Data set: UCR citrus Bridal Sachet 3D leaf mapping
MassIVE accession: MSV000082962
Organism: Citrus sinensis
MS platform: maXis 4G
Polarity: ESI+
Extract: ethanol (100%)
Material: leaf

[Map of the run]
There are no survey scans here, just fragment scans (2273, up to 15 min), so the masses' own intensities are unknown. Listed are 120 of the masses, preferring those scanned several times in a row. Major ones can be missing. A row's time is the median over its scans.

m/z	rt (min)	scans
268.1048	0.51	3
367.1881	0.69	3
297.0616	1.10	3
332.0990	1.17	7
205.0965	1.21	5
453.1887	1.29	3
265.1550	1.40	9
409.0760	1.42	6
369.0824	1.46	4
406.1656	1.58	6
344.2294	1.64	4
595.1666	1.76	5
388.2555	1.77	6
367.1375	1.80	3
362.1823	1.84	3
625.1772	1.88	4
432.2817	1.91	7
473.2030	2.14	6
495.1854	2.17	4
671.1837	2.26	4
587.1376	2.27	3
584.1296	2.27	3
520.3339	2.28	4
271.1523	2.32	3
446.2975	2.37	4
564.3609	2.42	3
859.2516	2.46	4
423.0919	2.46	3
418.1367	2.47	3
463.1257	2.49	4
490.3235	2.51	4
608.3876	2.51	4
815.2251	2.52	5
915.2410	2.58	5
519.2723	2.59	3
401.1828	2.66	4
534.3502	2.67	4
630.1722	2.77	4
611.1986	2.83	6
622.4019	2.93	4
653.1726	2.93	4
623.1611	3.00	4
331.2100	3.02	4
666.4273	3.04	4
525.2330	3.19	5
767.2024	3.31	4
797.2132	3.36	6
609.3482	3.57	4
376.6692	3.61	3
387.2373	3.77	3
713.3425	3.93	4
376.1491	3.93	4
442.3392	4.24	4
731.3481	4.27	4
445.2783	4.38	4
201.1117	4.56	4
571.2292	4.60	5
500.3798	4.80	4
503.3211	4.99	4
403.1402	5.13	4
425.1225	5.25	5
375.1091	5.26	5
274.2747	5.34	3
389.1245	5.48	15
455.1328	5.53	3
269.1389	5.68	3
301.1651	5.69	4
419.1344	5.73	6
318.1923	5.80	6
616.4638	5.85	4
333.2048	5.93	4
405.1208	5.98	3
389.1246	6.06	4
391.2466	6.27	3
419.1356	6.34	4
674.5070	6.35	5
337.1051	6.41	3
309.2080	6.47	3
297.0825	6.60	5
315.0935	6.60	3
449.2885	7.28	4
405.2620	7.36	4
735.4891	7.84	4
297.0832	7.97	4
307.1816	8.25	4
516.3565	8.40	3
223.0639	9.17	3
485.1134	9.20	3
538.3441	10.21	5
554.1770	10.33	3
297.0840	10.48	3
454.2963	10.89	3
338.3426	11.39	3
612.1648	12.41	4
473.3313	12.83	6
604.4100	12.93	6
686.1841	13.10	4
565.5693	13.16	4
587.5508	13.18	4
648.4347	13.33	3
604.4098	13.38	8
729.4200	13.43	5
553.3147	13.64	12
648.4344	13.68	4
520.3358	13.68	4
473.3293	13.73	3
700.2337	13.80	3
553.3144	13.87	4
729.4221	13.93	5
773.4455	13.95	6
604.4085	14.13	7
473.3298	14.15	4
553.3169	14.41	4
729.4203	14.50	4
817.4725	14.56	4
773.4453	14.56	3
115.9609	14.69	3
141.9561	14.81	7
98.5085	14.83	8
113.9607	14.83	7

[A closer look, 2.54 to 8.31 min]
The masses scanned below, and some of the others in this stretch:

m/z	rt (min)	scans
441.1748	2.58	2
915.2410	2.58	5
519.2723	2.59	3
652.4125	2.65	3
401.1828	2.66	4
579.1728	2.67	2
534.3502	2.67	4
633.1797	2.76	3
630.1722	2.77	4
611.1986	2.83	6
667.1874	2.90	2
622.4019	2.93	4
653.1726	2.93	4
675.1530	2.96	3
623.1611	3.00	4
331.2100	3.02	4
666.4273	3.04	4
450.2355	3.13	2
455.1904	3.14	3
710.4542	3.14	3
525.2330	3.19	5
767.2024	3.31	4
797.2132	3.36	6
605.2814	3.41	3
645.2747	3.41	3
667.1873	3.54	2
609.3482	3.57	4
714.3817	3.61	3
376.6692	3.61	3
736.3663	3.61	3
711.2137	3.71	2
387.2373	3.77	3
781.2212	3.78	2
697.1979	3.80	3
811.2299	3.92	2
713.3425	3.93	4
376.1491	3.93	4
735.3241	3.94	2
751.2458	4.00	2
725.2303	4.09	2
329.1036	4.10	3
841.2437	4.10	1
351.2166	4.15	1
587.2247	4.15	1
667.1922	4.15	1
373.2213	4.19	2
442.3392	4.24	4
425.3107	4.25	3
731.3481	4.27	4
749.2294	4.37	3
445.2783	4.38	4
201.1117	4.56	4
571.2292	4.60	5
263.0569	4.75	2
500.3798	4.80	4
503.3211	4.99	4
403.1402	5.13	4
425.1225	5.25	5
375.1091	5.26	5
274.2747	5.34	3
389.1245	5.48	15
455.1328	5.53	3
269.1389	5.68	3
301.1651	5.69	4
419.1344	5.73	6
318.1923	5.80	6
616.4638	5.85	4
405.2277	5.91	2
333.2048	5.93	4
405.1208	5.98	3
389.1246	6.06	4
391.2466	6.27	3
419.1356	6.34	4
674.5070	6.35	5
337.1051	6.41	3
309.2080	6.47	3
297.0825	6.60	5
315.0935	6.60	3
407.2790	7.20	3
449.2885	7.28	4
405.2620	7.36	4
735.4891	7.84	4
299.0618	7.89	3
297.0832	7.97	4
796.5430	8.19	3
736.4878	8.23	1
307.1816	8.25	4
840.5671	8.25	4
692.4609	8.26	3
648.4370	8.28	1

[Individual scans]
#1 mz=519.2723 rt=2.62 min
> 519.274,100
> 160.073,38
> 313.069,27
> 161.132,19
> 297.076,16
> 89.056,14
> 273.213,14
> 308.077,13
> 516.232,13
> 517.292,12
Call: Ion formula probably C27H39N2O8+. This scan alone may not settle the call.

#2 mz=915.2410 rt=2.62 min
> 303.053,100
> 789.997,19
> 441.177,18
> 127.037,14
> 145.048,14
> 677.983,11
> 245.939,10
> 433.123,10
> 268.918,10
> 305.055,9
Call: Likely formula C39H50O27 ([M+H-2H2O]+, ion C39H47O25+). Estimated probability 0.75.
Fragment ions: 441.177 = C21H29O10+ | 303.053 = C8H15O12+ | 145.048 = C6H9O4+ | 127.037 = C6H7O3+

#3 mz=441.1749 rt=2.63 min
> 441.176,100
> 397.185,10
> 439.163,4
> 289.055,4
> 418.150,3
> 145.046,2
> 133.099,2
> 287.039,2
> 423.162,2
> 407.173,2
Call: Ion formula probably C19H30NaO10+. This scan alone may not settle the call. Estimated probability 0.79.
Fragment ions: 441.176 = precursor | 423.162 = C19H28NaO9+ (H2O lost) | 397.185 = C18H30NaO8+ (CO2 lost) | 289.055 = C11H13O9+ | 287.039 = C11H11O9+ | 145.046 = C4H10NaO4+

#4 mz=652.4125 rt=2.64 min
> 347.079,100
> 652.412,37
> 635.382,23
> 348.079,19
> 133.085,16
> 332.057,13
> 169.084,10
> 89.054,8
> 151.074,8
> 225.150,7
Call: Likely HO-PEG14-OH, OCCOCCOCCOCCOCCOCCOCCOCCOCCOCCOCCOCCOCCOCCO (C28H58O15, [M+NH4]+). This scan alone may not settle the call. Estimated probability 0.78.
Ranked candidates for C28H58O15 [M+NH4]+: HO-PEG14-OH, OCCOCCOCCOCCOCCOCCOCCOCCOCCOCCOCCOCCOCCOCCO: 0.78 | other: 0.22
Fragment ions: 652.412 = precursor | 635.382 = C28H59O15+ (NH3 lost) | 347.079 = C10H19O13+ | 169.084 = C9H13O3+ | 151.074 = C9H11O2+ | 133.085 = C6H13O3+ from *CCOCCOCCO

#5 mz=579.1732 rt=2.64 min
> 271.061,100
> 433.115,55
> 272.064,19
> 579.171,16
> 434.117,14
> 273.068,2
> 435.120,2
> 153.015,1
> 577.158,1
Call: Tentatively Isorhoifolin, CC1OC(OCC2OC(Oc3cc(O)c4c(=O)cc(-c5ccc(O)cc5)oc4c3)C(O)C(O)C2O)C(O)C(O)C1O or a related isomer (C27H30O14, [M+H]+). Estimated probability 0.68.
Fragment ions: 579.171 = precursor | 433.115 = C21H21O10+ | 271.061 = C15H11O5+

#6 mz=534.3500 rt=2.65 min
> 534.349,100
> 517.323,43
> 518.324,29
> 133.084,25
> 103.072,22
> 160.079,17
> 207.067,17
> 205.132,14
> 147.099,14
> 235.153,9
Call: Ion formula probably C23H52NO12+. This scan alone may not settle the call.

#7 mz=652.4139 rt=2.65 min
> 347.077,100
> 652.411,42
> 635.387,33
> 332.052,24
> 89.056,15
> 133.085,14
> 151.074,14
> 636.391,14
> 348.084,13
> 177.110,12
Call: Ion formula probably C28H62NO15+. This scan alone may not settle the call.

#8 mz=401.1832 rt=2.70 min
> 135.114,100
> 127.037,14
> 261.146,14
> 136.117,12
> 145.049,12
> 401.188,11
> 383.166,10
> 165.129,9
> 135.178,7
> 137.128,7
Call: The ion is C19H29O9+. This scan alone may not settle the call. Much of the strong signal is not assigned to this ion.

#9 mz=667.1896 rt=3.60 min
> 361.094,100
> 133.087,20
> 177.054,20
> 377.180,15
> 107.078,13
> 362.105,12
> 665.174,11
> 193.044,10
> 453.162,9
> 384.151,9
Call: The ion is C30H35O17+. This scan alone may not settle the call. Estimated probability 0.91.
Fragment ions: 453.162 = C18H29O13+ | 177.054 = C10H9O3+ | 133.087 = C6H13O3+

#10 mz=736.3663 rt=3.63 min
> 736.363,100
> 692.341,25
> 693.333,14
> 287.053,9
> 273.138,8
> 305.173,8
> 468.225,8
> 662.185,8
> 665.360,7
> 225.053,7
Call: Likely formula C35H51N7O9 ([M+Na]+, ion C35H51N7NaO9+). Estimated probability 0.91. Likely class: Carboxylic acids and derivatives. This ion alone may not settle the call.

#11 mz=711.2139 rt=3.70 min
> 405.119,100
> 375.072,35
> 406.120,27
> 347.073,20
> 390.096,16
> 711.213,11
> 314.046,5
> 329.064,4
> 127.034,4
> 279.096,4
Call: Likely formula C32H38O18 ([M+H]+, ion C32H39O18+). Estimated probability 0.82.
Fragment ions: 711.213 = precursor | 347.073 = C17H15O8+ | 329.064 = C17H13O7+

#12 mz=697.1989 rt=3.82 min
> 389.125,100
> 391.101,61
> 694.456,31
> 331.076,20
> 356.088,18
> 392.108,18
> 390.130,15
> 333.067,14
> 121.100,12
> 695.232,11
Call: Ion formula probably C31H37O18+. This scan alone may not settle the call. Estimated probability 0.81.
Ranked candidates for C31H36O18 [M+H]+: COc1cc(-c2oc3c(OC)c(O)c(OC)c(OC)c3c(=O)c2OC2OC(COC(=O)CC(C)(O)CC(=O)O)C(O)C(O)C2O)ccc1O: 0.10 | other: 0.90
Fragment ions: 391.101 = C19H19O9+ | 389.125 = C13H25O13+ | 121.100 = C9H13+

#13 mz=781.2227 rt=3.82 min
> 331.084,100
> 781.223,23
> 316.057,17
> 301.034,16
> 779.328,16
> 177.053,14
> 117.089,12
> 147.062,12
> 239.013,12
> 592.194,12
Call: Ion formula probably C35H41O20+. This scan alone may not settle the call. Estimated probability 0.77.
Fragment ions: 781.223 = precursor | 331.084 = C10H19O12+ | 301.034 = C15H9O7+ | 177.053 = C10H9O3+

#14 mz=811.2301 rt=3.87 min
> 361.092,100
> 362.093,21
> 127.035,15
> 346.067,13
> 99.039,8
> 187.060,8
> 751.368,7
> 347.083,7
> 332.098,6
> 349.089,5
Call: Ion formula probably C36H43O21+. Estimated probability 0.59.
Fragment ions: 361.092 = C18H17O8+ | 349.089 = C17H17O8+ | 187.060 = C8H11O5+

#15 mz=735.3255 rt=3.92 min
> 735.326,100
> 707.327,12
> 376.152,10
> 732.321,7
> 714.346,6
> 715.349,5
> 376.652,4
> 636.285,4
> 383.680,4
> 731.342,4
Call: Tentatively Citrusin II, CC1NC(=O)C2CCCN2C(=O)CNC(=O)CNC(=O)C(Cc2c[nH]c3ccccc23)NC(=O)C(Cc2ccccc2)NC(=O)C2CCCN2C1=O or a related isomer (C37H44N8O7, [M+Na]+). This scan alone may not settle the call. Estimated probability 0.51.
Fragment ions: 735.326 = precursor | 707.327 = C36H44N8NaO6+ (CO lost)

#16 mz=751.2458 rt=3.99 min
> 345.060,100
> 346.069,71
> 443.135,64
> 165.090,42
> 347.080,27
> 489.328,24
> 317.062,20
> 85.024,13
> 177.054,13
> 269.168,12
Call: Ion formula probably C33H44NaO18+. This scan alone may not settle the call. Estimated probability 0.79.
Fragment ions: 177.054 = C10H9O3+ | 165.090 = C10H13O2+

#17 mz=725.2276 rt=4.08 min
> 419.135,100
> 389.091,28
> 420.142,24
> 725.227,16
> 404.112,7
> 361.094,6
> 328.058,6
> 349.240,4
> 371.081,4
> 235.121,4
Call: Tentatively Natsudaidain 3-(4-O-3-hydroxy-3-methylglutaroylglucoside), COc1ccc(-c2oc3c(OC)c(OC)c(OC)c(OC)c3c(=O)c2OC2OC(CO)C(OC(=O)CC(C)(O)CC(=O)O)C(O)C2O)cc1OC or a related isomer (C33H40O18, [M+H]+). Estimated probability 0.52. Likely class: Flavonoids.
Ranked candidates for C33H40O18 [M+H]+: Natsudaidain 3-(4-O-3-hydroxy-3-methylglutaroylglucoside), COc1ccc(-c2oc3c(OC)c(OC)c(OC)c(OC)c3c(=O)c2OC2OC(CO)C(OC(=O)CC(C)(O)CC(=O)O)C(O)C2O)cc1OC: 0.43 | COc1ccc(-c2oc3c(OC)c(OC)c(OC)c(OC)c3c(=O)c2OC2OC(COC(=O)CC(C)(O)CC(=O)O)C(O)C(O)C2O)cc1OC: 0.36 | other: 0.21
Fragment ions: 725.227 = precursor | 389.091 = C12H21O14+ | 361.094 = C11H21O13+

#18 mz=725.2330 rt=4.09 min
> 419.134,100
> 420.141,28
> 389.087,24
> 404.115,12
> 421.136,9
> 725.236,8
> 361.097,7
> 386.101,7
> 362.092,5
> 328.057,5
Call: Tentatively Natsudaidain 3-(4-O-3-hydroxy-3-methylglutaroylglucoside), COc1ccc(-c2oc3c(OC)c(OC)c(OC)c(OC)c3c(=O)c2OC2OC(CO)C(OC(=O)CC(C)(O)CC(=O)O)C(O)C2O)cc1OC or a related isomer (C33H40O18, [M+H]+). Estimated probability 0.52.
Ranked candidates for C33H40O18 [M+H]+: Natsudaidain 3-(4-O-3-hydroxy-3-methylglutaroylglucoside), COc1ccc(-c2oc3c(OC)c(OC)c(OC)c(OC)c3c(=O)c2OC2OC(CO)C(OC(=O)CC(C)(O)CC(=O)O)C(O)C2O)cc1OC: 0.43 | COc1ccc(-c2oc3c(OC)c(OC)c(OC)c(OC)c3c(=O)c2OC2OC(COC(=O)CC(C)(O)CC(=O)O)C(O)C(O)C2O)cc1OC: 0.36 | other: 0.21
Fragment ions: 419.134 = C21H23O9+ | 389.087 = C19H17O9+

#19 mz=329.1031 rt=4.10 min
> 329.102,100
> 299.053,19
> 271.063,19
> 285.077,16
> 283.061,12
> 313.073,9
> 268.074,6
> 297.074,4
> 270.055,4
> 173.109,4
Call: Ion formula probably C18H17O6+.

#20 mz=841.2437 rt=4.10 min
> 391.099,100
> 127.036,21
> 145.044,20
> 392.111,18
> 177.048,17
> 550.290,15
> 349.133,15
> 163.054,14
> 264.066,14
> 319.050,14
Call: Ion formula probably C37H45O22+. This scan alone may not settle the call. Estimated probability 0.79.
Fragment ions: 349.133 = C11H25O12+ | 319.050 = C8H15O13+ | 163.054 = C13H7+

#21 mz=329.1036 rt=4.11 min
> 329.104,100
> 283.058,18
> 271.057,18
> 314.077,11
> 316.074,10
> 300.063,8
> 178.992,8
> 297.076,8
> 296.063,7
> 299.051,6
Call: Likely formula C18H16O6 ([M+H]+, ion C18H17O6+). Estimated probability 0.86.
Ranked candidates for C18H16O6 [M+H]+: Zapotinin, COc1cccc(OC)c1-c1cc(=O)c2c(O)c(OC)ccc2o1: 0.07 | 4'-Hydroxy-5,6,7-trimethoxyflavone, COc1cc2oc(-c3ccc(O)cc3)cc(=O)c2c(OC)c1OC: 0.03 | other: 0.90
Fragment ions: 329.104 = precursor | 299.051 = C16H11O6+ (C2H6 lost) | 297.076 = C17H13O5+ (CH4O lost) | 283.058 = C16H11O5+ (C2H6O lost) | 271.057 = C15H11O5+ (C3H6O lost)

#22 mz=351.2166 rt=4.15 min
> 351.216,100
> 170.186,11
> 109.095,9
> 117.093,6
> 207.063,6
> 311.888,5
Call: Ion formula probably C20H31O5+.

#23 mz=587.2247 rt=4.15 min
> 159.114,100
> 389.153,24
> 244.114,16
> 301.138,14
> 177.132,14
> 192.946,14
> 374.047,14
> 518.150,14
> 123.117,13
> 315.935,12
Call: By mass alone: 123.117 C9H15+.

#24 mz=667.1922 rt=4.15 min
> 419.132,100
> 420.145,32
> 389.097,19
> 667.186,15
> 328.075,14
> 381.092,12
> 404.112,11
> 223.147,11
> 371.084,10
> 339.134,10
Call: Ion formula probably C30H35O17+. This scan alone may not settle the call. Estimated probability 0.79.
Fragment ions: 667.186 = precursor | 419.132 = C21H23O9+ | 381.092 = C21H17O7+ | 371.084 = C12H19O13+ | 339.134 = C24H19O2+ | 223.147 = C17H19+

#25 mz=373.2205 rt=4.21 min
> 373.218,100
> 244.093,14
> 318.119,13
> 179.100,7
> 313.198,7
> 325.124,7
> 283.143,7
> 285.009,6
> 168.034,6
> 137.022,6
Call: Precursor loses C2H4O2 to 313.198.

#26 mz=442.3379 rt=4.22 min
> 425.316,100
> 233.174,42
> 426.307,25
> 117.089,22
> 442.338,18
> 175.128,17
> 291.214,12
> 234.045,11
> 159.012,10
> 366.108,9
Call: Ion formula probably C21H48NO8+. This ion alone may not settle the call.

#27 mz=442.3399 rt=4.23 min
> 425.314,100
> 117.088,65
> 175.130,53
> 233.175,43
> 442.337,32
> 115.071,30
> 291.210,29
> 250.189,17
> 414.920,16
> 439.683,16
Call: Ion formula probably C21H48NO8+. This ion alone may not settle the call. Much of the strong signal is not assigned to this ion.

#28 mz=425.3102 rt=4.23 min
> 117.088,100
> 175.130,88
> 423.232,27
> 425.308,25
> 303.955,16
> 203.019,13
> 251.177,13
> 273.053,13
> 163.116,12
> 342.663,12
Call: Ion formula probably C21H45O8+. Much of the strong signal is not assigned to this ion.

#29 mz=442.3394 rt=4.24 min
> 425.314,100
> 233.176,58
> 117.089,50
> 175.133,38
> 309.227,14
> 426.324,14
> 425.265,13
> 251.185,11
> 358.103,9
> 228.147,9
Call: Ion formula probably C21H48NO8+. This ion alone may not settle the call.

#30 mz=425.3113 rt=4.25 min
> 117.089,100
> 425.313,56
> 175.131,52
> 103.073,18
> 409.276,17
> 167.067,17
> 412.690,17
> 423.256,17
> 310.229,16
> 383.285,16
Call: Ion formula probably C21H45O8+. Much of the strong signal is not assigned to this ion.

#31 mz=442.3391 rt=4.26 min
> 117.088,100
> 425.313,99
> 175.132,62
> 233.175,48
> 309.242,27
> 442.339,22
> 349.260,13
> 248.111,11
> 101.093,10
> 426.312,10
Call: Ion formula probably C21H48NO8+. This ion alone may not settle the call. Estimated probability 0.76.
Fragment ions: 442.339 = precursor | 425.313 = C21H45O8+ (NH3 lost) | 349.260 = C18H37O6+ | 309.242 = C19H33O3+ | 233.175 = C12H25O4+ | 175.132 = C9H19O3+

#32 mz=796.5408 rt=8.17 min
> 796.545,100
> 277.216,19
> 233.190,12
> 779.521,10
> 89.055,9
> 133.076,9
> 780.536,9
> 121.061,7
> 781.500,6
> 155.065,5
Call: Ion formula probably C40H78NO14+. This scan alone may not settle the call.

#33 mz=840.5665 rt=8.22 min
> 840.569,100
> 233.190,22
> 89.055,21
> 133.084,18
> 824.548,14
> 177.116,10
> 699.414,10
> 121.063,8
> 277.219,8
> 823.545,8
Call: Ion formula probably C42H82NO15+. Estimated probability 0.59.
Ranked candidates for C42H78O15 [M+NH4]+: CCCCCCCCc1ccc(OCCOCCOCCOCCOCCOCCOCCOCCOCCOCCOCCOCCOCCOCCO)cc1: 0.14 | Triton X-100.14, CC(C)(C)CC(C)(C)c1ccc(OCCOCCOCCOCCOCCOCCOCCOCCOCCOCCOCCOCCOCCOCCO)cc1: 0.09 | other: 0.77
Fragment ions: 840.569 = precursor | 823.545 = C42H79O15+ (NH3 lost) | 699.414 = C33H63O15+ | 233.190 = C16H25O+ | 133.084 = C6H13O3+ | 121.063 = C8H9O+

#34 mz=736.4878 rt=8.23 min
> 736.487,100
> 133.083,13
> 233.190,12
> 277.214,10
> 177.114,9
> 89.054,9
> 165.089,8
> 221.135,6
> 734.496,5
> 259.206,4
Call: Ranked ion formulas (unconfirmed): C43H66N3O7+ 0.13.

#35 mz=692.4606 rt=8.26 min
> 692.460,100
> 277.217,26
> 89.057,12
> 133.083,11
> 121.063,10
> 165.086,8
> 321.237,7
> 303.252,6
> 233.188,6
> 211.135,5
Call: Ion formula probably C36H67O12+. The selected precursor is its M+1 isotope peak.

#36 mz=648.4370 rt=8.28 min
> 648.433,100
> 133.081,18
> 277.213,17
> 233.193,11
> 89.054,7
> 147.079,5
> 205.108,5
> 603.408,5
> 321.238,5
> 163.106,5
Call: Ion formula probably C34H63O11+. The selected precursor is its M+1 isotope peak.

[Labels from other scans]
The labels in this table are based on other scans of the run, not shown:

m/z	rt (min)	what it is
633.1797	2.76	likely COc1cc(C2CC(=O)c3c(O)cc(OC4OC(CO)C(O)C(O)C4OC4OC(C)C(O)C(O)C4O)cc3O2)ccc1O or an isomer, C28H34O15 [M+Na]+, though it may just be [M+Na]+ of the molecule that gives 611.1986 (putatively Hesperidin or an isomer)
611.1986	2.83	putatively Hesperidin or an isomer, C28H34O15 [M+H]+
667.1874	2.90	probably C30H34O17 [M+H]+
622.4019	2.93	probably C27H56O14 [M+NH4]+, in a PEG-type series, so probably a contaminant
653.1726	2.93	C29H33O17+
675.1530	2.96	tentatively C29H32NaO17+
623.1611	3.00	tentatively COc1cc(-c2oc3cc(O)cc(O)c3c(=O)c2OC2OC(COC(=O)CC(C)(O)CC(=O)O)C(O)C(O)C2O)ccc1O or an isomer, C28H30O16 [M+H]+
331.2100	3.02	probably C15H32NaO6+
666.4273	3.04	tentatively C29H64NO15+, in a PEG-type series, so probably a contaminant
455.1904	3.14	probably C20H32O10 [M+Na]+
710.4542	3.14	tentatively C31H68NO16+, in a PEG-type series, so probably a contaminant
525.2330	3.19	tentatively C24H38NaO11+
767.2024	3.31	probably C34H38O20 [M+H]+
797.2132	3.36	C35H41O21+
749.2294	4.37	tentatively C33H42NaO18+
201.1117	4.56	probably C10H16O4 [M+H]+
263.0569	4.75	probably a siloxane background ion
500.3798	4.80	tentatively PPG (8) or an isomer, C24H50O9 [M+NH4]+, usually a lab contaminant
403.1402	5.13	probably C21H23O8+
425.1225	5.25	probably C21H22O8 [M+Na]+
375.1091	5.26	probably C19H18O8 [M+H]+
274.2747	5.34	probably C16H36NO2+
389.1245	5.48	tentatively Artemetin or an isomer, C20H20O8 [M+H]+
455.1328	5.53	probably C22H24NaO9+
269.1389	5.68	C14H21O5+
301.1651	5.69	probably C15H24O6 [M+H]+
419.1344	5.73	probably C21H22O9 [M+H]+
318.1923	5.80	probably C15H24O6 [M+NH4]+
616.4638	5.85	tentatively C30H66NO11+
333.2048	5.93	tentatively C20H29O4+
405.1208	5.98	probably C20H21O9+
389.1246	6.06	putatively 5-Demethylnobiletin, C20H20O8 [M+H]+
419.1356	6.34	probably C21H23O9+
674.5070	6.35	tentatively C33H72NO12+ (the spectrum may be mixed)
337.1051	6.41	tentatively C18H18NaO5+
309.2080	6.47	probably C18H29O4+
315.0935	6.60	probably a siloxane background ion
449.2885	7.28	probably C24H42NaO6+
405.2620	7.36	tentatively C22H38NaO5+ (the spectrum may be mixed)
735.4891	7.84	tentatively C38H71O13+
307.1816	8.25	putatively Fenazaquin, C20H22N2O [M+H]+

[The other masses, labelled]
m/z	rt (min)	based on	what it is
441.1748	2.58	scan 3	tentatively C19H30NaO10+
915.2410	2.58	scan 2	probably C39H50O27 [M+H-2H2O]+
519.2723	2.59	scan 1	tentatively C27H39N2O8+
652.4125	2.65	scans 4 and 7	likely HO-PEG14-OH, C28H58O15 [M+NH4]+, usually a lab contaminant
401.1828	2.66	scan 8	probably C19H29O9+ (the spectrum may be mixed)
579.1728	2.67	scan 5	tentatively Isorhoifolin or an isomer, C27H30O14 [M+H]+
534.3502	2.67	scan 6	tentatively C23H52NO12+, in a PEG-type series, so probably a contaminant
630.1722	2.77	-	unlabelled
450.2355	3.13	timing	probably [M+NH4]+ of the molecule that gives 455.1904 (C20H32O10)
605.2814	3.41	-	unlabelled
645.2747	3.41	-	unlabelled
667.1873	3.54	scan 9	probably C30H35O17+
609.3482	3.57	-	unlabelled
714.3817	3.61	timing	probably [M+H]+ of the molecule that gives 736.3663 (C35H51N7O9)
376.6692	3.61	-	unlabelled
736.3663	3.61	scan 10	probably C35H51N7O9 [M+Na]+
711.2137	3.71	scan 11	probably C32H38O18 [M+H]+
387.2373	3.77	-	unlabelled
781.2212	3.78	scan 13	tentatively C35H41O20+
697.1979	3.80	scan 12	tentatively C31H37O18+
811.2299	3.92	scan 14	tentatively C36H43O21+
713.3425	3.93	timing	probably [M+H]+ of the molecule that gives 735.3241 (tentatively Citrusin II or an isomer)
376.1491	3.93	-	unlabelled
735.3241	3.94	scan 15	tentatively Citrusin II or an isomer, C37H44N8O7 [M+Na]+
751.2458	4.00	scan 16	tentatively C33H44NaO18+
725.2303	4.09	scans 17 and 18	tentatively Natsudaidain 3-(4-O-3-hydroxy-3-methylglutaroylglucoside) or an isomer, C33H40O18 [M+H]+
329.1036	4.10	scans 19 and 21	probably C18H16O6 [M+H]+
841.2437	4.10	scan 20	tentatively C37H45O22+
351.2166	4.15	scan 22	tentatively C20H31O5+
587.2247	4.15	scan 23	unlabelled
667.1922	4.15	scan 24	tentatively C30H35O17+
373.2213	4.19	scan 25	unlabelled
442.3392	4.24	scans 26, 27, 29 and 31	tentatively C21H48NO8+
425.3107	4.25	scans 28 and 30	tentatively C21H45O8+ (the spectrum may be mixed)
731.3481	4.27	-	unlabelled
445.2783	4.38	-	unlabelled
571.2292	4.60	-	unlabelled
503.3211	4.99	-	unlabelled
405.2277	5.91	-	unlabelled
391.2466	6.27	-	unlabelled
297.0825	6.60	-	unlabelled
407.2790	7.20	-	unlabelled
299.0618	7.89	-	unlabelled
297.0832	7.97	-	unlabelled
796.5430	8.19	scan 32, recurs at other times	tentatively C40H78NO14+ (perhaps background, or a peak's tail)
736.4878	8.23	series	probably an ethoxylated polymer, in a series 44.026 Da apart in neutral mass
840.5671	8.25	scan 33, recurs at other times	tentatively C42H82NO15+ (perhaps background, or a peak's tail)
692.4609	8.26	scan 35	perhaps an isotope peak of C36H67O12+, in a PEG-type series, so probably a contaminant
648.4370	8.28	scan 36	perhaps an isotope peak of C34H63O11+, in a PEG-type series, so probably a contaminant

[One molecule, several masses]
- At 3.14 min, 2 masses probably come from one molecule, C20H32O10: 455.1904 [M+Na]+ and 450.2355 [M+NH4]+.
- At 3.61 min, 2 masses probably come from one molecule, C35H51N7O9: 736.3663 [M+Na]+ and 714.3817 [M+H]+.
- At 3.94 min, 2 masses probably come from one molecule, tentatively Citrusin II or an isomer (C37H44N8O7): 735.3241 [M+Na]+ and 713.3425 [M+H]+.